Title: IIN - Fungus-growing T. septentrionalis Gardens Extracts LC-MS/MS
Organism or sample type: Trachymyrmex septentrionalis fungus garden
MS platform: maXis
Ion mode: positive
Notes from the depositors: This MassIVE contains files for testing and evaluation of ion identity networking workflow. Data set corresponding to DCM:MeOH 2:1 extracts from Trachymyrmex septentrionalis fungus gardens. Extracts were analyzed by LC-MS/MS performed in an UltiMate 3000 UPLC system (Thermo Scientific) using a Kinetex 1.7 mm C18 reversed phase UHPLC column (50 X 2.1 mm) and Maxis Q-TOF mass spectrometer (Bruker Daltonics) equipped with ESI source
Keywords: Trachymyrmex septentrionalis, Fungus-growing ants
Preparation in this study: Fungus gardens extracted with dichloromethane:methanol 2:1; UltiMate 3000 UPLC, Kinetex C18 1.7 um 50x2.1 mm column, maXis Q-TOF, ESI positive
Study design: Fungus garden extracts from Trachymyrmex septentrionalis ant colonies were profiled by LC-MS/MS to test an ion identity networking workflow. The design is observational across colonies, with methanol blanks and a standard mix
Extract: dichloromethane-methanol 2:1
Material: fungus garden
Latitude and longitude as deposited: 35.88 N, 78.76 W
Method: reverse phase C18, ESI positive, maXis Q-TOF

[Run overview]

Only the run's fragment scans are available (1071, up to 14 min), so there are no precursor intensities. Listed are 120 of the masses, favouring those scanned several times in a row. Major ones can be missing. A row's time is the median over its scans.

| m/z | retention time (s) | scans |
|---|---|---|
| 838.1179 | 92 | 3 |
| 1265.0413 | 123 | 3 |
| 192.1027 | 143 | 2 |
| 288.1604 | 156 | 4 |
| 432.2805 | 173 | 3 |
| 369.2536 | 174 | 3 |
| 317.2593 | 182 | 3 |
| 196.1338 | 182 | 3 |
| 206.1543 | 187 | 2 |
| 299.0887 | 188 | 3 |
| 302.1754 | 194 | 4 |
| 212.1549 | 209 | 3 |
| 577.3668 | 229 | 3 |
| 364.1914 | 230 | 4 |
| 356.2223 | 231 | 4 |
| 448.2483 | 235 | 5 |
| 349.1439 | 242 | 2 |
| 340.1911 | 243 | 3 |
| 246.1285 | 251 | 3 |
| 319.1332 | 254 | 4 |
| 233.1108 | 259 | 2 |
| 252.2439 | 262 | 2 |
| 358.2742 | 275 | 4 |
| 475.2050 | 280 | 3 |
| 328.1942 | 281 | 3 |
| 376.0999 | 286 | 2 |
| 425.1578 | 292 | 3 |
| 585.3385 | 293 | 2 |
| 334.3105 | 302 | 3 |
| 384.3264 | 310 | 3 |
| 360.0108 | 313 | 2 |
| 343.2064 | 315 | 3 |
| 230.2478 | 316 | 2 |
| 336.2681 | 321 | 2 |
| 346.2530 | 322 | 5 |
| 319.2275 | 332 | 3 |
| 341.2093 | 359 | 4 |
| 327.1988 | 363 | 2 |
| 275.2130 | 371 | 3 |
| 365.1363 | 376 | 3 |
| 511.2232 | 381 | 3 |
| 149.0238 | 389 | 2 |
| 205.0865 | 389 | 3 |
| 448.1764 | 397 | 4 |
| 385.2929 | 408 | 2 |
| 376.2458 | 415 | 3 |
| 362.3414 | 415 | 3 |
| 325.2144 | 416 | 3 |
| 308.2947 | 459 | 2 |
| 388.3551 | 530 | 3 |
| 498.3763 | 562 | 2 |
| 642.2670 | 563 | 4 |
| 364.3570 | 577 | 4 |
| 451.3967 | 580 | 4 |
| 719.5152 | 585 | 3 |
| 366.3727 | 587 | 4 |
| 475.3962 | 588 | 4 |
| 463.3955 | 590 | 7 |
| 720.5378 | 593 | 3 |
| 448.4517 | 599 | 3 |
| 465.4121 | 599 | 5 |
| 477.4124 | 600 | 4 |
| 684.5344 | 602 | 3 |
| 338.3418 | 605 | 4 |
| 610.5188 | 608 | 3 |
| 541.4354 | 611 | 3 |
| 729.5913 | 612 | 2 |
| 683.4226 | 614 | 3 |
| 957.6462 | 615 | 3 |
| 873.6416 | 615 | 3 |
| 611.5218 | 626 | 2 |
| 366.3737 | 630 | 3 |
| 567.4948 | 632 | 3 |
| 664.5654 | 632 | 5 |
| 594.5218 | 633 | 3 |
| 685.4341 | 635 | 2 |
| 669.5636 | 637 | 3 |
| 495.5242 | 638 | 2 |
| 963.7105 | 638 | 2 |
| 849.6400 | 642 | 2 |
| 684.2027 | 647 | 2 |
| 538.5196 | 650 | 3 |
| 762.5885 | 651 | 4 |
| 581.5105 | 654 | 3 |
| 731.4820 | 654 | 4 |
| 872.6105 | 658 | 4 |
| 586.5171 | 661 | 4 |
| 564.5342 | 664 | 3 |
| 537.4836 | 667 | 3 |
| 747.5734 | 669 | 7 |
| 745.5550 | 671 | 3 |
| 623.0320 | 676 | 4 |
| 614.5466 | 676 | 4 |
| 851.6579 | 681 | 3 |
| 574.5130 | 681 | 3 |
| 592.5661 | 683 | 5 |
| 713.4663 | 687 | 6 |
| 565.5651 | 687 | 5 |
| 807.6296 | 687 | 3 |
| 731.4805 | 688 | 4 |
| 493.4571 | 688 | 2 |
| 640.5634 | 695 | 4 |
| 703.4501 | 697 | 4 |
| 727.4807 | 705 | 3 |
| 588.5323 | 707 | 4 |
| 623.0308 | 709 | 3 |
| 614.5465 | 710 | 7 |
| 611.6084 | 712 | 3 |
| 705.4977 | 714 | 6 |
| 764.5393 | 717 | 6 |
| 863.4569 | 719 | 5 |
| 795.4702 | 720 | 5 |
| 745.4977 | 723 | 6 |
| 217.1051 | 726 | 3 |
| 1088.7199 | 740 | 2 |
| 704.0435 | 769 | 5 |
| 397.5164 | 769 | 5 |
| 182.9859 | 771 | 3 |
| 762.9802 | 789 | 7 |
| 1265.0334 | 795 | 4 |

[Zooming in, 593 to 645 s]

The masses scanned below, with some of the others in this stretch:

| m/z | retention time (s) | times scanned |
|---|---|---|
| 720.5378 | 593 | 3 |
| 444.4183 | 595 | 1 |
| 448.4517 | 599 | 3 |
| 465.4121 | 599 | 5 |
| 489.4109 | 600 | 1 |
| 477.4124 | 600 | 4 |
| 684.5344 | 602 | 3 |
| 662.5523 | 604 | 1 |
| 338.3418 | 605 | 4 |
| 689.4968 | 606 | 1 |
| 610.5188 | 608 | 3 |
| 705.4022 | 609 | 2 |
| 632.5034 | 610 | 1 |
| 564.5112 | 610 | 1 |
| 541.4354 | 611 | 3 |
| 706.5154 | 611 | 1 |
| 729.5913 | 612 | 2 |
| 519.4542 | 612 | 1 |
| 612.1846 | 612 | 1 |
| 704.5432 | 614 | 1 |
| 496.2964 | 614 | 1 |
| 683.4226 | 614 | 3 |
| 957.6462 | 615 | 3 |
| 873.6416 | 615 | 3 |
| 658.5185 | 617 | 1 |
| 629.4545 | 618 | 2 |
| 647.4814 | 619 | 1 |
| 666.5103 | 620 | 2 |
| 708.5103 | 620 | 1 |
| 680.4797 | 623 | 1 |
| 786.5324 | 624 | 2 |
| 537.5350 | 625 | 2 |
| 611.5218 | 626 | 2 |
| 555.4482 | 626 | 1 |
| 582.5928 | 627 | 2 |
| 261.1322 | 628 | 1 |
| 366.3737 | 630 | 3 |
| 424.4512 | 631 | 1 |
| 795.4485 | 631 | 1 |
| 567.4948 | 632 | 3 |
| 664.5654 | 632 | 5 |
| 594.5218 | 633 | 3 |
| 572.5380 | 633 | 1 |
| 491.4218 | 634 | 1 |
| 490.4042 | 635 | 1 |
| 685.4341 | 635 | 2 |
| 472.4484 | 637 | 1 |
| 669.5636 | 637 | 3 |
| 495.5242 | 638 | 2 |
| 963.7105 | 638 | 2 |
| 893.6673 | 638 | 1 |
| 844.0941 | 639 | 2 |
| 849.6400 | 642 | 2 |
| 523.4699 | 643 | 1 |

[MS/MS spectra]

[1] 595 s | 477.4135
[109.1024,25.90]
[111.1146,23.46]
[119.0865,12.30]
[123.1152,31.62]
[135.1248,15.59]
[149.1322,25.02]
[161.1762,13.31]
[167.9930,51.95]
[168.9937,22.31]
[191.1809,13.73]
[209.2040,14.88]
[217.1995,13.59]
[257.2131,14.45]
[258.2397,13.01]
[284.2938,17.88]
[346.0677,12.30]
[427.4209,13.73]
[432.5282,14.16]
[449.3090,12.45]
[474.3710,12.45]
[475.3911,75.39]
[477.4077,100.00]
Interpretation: Low-mass fragments fit 161.1762 C7H21N4+, 149.1322 C11H17+, 119.0865 C9H11+, 109.1024 C8H13+. No formula scored well. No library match.

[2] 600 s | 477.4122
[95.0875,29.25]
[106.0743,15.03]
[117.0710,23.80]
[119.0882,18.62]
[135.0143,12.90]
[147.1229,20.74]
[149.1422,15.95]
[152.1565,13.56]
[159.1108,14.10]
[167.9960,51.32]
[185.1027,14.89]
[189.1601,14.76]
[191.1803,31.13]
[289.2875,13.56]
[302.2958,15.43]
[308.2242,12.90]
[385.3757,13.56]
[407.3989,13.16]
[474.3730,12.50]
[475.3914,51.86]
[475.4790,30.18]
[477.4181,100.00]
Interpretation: Low-mass fragments fit 147.1229 C5H15N4O+, 117.0710 C9H9+. No formula scored well. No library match.

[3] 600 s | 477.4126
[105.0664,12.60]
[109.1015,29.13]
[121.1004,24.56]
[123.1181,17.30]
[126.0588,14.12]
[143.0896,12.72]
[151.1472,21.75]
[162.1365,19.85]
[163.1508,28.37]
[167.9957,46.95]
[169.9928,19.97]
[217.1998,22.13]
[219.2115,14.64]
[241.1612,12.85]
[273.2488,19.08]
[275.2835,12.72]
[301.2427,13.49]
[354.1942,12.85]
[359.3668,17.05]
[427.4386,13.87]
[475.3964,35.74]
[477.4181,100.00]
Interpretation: Low-mass fragments fit 123.1181 C9H15+, 109.1015 C8H13+. No formula scored well. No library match.

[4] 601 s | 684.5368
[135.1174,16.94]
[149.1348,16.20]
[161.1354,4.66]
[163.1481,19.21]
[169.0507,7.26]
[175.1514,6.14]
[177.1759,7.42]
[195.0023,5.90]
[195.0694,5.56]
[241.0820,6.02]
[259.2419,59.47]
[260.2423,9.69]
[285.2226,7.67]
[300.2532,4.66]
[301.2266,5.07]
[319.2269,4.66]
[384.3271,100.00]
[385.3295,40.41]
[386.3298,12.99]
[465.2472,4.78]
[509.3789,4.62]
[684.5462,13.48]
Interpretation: Low-mass fragments fit 163.1481 C12H19+, 135.1174 C10H15+. No formula scored well. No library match.

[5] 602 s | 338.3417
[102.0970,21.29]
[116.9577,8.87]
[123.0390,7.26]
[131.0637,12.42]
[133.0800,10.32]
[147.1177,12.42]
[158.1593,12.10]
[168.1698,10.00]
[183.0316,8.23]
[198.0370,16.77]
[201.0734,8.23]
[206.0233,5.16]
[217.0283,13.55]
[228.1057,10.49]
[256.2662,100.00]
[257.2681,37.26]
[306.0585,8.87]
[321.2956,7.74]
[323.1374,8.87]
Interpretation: Composition C22H44NO+; not identified further. This scan alone may not settle the call. Much of the strong signal is not assigned to this ion.

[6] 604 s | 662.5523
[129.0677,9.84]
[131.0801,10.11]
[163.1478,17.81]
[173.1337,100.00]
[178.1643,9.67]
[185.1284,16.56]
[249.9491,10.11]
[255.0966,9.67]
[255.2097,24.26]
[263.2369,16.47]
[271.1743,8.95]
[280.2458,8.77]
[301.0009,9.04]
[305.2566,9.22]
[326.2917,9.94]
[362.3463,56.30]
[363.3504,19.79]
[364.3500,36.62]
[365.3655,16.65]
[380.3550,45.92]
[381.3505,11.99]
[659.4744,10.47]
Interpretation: Low-mass fragments fit 163.1478 C12H19+, 131.0801 C5H11N2O2+. No formula scored well. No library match.

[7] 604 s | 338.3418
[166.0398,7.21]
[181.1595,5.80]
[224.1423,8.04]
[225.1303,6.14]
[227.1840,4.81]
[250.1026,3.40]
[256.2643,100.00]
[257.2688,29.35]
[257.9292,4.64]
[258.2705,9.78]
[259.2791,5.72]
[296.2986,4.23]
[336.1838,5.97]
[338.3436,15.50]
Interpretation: Tentative formulas, best first: C22H44NO+, score 0.50. The first would be C22H43NO as [M+H]+. Under C22H44NO+: fragments: 256.2643 C16H34NO+, 181.1595 C12H21O+. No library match.

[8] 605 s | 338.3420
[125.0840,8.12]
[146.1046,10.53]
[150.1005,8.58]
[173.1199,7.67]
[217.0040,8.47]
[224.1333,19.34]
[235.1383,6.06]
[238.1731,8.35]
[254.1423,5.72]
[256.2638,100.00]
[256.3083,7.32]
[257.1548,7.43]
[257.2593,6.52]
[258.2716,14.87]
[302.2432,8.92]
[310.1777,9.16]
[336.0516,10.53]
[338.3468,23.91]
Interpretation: Tentatively N-cyclohexylhexadecanamide, CCCCCCCCCCCCCCCC(=O)NC1CCCCC1 or a related isomer (C22H43NO, [M+H]+). Likely class: Fatty Acyls. This scan alone may not settle the call.
Peaks:
  256.2638 = C16H34NO+ (C6H10 lost)

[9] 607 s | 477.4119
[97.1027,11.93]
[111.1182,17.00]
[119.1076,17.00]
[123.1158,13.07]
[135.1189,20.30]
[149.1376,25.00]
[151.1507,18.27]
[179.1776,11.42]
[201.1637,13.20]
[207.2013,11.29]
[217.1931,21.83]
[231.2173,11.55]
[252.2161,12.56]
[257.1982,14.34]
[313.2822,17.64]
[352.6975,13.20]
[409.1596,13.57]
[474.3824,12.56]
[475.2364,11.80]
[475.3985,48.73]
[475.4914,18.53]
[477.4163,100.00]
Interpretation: Low-mass fragments fit 119.1076 C6H15O2+. No formula scored well. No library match.

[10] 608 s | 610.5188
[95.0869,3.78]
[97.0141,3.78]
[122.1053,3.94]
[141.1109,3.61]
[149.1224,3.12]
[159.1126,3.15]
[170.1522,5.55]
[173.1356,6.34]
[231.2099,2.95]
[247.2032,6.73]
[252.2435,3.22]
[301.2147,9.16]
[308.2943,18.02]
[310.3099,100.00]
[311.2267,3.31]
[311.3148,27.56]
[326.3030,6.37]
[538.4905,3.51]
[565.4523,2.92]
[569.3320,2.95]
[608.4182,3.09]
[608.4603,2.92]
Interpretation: Tentatively the lipid Cer 40:6;O3 (C40H69NO4, [M+H-H2O]+). This scan alone may not settle the call.
Peaks:
  301.2147 = C20H29O2+
  308.2943 = C20H38NO+
  310.3099 = C20H40NO+
  326.3030 = C20H40NO2+

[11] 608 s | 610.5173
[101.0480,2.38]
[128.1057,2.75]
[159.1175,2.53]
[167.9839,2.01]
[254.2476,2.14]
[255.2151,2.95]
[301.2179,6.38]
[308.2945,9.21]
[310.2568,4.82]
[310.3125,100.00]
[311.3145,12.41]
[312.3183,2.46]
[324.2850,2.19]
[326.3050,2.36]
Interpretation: Best ion formula, uncertain: C40H68NO3+.
Peaks:
  301.2179 = C20H29O2+
  308.2945 = C20H38NO+
  310.3125 = C20H40NO+

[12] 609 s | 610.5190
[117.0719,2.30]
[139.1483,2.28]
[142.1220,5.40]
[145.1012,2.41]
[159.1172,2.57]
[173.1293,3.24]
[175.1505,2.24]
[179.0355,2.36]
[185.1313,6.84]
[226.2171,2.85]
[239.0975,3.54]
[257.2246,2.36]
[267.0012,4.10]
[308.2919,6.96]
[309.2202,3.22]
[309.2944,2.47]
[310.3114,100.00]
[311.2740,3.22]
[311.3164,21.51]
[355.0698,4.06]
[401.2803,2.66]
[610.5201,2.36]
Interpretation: Probably Cer 40:6;O3, C40H69NO4, as [M+H-H2O]+.
Peaks:
  142.1220 = C8H16NO+
  185.1313 = C14H17+
  308.2919 = C20H38NO+
  310.3114 = C20H40NO+
  610.5201 = precursor

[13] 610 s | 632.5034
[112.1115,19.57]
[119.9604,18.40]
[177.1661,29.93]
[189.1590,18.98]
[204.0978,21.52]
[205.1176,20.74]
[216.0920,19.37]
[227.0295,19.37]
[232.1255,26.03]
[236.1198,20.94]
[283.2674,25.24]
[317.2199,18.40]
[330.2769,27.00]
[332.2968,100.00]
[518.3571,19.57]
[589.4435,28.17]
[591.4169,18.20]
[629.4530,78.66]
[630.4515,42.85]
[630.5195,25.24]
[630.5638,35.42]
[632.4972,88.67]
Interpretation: Best ion formula, uncertain: C40H67NNaO3+. Another ion of the same compound would help confirm this.

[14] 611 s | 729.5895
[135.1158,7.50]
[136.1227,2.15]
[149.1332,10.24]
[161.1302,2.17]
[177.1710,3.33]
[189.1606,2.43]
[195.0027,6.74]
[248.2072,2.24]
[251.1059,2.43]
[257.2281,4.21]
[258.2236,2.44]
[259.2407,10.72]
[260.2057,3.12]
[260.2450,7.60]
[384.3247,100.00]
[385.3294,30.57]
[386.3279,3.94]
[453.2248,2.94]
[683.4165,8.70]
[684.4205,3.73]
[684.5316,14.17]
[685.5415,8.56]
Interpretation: Mass differences fit C2H7N to 684.5316. Low-mass fragments fit 149.1332 C11H17+. Tentative formulas, best first: C41H82N2O6P+, score 0.31. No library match.

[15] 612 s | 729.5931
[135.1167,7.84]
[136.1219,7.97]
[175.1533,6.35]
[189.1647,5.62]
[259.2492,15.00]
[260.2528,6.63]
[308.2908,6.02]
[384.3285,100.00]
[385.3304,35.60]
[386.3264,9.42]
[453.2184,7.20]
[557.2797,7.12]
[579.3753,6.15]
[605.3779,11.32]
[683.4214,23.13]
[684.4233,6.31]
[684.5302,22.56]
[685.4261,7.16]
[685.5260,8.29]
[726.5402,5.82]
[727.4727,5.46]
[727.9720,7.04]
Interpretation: Low-mass fragments fit 135.1167 C10H15+. No formula scored well. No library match.

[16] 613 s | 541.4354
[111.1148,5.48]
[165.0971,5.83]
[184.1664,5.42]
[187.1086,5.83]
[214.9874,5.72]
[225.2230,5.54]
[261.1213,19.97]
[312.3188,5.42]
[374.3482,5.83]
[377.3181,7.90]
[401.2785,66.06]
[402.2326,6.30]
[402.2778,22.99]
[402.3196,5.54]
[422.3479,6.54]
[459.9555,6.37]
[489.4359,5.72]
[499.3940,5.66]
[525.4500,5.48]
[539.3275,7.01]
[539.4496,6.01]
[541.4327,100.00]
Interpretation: Best ion formula, uncertain: C30H63NaO4P+. Another ion of the same compound would help confirm this.
Peaks:
  225.2230 = C15H29O+
  261.1213 = C10H23NaO4P+
  377.3181 = C21H46O3P+
  401.2785 = C20H43NaO4P+
  541.4327 = precursor

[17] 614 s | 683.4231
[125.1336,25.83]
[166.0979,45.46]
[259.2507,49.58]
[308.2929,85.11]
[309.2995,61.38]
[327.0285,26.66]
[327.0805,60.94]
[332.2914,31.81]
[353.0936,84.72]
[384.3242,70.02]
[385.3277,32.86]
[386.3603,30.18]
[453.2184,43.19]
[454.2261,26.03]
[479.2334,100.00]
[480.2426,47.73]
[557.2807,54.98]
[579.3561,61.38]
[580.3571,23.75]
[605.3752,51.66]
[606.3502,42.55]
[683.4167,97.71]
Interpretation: Mass differences fit C6H6 to 605.3752. Low-mass fragments fit 125.1336 C9H17+. No formula scored well. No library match.

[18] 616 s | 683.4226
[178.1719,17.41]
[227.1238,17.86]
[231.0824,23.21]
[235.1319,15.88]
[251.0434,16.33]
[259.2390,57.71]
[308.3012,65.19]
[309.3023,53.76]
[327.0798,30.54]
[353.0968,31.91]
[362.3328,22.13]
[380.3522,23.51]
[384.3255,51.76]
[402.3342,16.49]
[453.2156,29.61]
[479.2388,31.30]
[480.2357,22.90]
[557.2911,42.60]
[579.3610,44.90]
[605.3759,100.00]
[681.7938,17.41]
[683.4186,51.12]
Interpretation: Mass differences fit C6H6 to 605.3759. No formula scored well. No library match.

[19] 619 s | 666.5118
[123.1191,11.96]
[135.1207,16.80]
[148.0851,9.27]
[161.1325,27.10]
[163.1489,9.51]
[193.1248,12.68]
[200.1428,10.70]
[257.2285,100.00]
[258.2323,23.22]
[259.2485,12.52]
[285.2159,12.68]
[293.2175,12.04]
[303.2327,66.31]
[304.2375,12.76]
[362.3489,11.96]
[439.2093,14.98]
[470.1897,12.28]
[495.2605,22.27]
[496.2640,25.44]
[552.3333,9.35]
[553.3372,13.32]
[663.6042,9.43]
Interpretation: Low-mass fragments fit 163.1489 C12H19+, 161.1325 C12H17+. No formula scored well. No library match.

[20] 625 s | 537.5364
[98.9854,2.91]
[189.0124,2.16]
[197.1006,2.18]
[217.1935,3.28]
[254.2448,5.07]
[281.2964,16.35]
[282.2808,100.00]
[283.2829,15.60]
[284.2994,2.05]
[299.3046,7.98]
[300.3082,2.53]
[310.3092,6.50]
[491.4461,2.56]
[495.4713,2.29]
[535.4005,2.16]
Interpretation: Tentatively N-[2-(hexadecanoylamino)ethyl]hexadecanamide, CCCCCCCCCCCCCCCC(=O)NCCNC(=O)CCCCCCCCCCCCCCC or a related isomer (C34H68N2O2, [M+H]+). Likely class: Fatty Acyls.
Peaks:
  281.2964 = C18H37N2+
  282.2808 = C18H36NO+
  299.3046 = C18H39N2O+
  310.3092 = C20H40NO+

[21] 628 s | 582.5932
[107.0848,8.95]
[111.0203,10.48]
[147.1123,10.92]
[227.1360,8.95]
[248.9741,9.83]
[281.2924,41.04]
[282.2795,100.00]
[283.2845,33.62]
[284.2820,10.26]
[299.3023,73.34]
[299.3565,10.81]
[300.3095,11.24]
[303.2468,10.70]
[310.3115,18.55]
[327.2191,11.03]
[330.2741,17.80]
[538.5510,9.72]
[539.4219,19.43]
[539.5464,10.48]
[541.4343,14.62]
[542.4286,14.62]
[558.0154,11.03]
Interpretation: Best ion formula, uncertain: C36H76N3O2+. This scan alone may not settle the call.

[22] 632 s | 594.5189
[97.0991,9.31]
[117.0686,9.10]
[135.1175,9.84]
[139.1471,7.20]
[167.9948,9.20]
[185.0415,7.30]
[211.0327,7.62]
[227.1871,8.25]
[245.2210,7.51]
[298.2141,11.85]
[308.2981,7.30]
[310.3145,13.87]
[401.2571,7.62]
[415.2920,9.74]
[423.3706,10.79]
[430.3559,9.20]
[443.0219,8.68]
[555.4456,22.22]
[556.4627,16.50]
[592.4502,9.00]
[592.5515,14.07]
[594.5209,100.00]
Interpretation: Low-mass fragments fit 139.1471 C10H19+, 135.1175 C10H15+. No formula scored well. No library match.

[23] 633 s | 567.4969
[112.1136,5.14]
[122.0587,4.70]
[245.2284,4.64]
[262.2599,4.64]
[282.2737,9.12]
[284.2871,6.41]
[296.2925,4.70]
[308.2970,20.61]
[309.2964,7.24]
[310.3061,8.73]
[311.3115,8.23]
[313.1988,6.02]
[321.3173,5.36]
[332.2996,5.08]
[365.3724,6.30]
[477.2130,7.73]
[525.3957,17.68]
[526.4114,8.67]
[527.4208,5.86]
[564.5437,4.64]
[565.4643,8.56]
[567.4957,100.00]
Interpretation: Best ion formula, uncertain: C35H67O5+. This spectrum alone may not be enough to confirm it.

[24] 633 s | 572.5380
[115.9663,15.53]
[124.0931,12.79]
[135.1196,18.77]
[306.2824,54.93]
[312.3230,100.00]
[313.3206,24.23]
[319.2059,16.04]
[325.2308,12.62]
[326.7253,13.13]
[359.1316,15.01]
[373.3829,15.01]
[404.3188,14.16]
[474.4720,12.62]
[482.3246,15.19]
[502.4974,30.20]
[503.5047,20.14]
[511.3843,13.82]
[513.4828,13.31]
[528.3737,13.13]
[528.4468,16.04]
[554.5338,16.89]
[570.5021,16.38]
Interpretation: Best ion formula, uncertain: C38H70NO2+. Much of the strong signal is not assigned to this ion.

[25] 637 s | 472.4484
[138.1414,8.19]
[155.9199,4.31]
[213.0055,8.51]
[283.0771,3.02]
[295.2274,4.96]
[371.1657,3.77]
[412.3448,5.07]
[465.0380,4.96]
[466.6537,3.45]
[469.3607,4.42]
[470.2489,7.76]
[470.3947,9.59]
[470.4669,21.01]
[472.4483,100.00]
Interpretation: Best ion formula, uncertain: C30H59NNaO+. Another ion of the same compound would help confirm this.

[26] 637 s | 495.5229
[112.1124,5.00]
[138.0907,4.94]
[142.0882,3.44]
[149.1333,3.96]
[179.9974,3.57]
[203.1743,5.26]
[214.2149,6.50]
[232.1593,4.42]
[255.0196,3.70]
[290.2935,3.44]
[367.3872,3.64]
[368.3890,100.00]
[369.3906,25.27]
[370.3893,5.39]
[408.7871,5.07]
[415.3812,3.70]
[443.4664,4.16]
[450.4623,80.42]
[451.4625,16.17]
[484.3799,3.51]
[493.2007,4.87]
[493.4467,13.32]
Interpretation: Mass differences fit C2H7N to 450.4623. Low-mass fragments fit 112.1124 C7H14N+. No formula scored well. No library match.

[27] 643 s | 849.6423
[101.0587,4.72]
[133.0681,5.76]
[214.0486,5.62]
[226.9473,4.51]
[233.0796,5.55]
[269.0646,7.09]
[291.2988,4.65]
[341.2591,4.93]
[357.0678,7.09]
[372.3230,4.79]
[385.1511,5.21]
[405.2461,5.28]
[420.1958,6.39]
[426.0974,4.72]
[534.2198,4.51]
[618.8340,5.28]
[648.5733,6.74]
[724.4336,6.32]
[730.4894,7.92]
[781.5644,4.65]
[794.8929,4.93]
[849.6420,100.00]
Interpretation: Best ion formula, uncertain: C48H90NaO10+. Another ion of the same compound would help confirm this.

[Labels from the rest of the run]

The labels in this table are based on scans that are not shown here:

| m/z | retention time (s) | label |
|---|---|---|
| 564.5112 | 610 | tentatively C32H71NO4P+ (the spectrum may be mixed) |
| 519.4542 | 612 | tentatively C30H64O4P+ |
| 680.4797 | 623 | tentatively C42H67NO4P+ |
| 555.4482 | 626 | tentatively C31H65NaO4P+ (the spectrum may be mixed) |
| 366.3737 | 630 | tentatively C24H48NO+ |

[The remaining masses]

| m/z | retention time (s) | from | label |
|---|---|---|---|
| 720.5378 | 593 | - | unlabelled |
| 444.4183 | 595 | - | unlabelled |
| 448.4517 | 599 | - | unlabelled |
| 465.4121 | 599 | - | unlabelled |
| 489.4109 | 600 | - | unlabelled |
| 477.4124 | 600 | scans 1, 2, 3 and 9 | unlabelled |
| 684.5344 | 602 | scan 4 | unlabelled |
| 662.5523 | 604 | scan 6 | unlabelled |
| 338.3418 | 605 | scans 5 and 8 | tentatively N-cyclohexylhexadecanamide or an isomer, C22H43NO [M+H]+, usually a lab contaminant |
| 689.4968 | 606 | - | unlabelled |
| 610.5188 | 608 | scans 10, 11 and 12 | likely Cer 40:6;O3, C40H69NO4 [M+H-H2O]+ |
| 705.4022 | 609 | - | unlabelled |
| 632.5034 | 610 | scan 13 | tentatively C40H67NNaO3+ |
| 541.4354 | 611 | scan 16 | tentatively C30H63NaO4P+ |
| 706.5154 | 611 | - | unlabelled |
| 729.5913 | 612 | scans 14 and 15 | unlabelled |
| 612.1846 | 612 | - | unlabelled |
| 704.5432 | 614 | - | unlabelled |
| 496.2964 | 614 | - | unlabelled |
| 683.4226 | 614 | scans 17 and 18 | unlabelled |
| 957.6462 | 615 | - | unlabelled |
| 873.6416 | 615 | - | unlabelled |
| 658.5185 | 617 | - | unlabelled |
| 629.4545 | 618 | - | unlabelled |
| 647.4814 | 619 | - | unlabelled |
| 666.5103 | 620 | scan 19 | unlabelled |
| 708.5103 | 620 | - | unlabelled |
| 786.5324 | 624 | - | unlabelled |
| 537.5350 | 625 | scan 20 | tentatively N-[2-(hexadecanoylamino)ethyl]hexadecanamide or an isomer, C34H68N2O2 [M+H]+, usually a lab contaminant |
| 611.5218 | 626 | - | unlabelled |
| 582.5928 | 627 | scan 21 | tentatively C36H76N3O2+ |
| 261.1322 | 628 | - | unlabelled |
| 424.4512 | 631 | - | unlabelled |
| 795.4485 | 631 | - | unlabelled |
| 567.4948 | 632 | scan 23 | tentatively C35H67O5+ |
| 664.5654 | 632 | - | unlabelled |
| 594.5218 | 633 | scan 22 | unlabelled |
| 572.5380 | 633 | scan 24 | tentatively C38H70NO2+ (the spectrum may be mixed) |
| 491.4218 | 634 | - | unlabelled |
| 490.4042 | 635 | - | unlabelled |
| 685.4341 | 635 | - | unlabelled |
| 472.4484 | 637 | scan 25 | tentatively C30H59NNaO+ |
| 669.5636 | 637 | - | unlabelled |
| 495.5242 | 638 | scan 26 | unlabelled |
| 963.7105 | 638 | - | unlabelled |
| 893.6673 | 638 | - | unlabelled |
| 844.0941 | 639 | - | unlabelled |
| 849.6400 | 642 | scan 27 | tentatively C48H90NaO10+ |
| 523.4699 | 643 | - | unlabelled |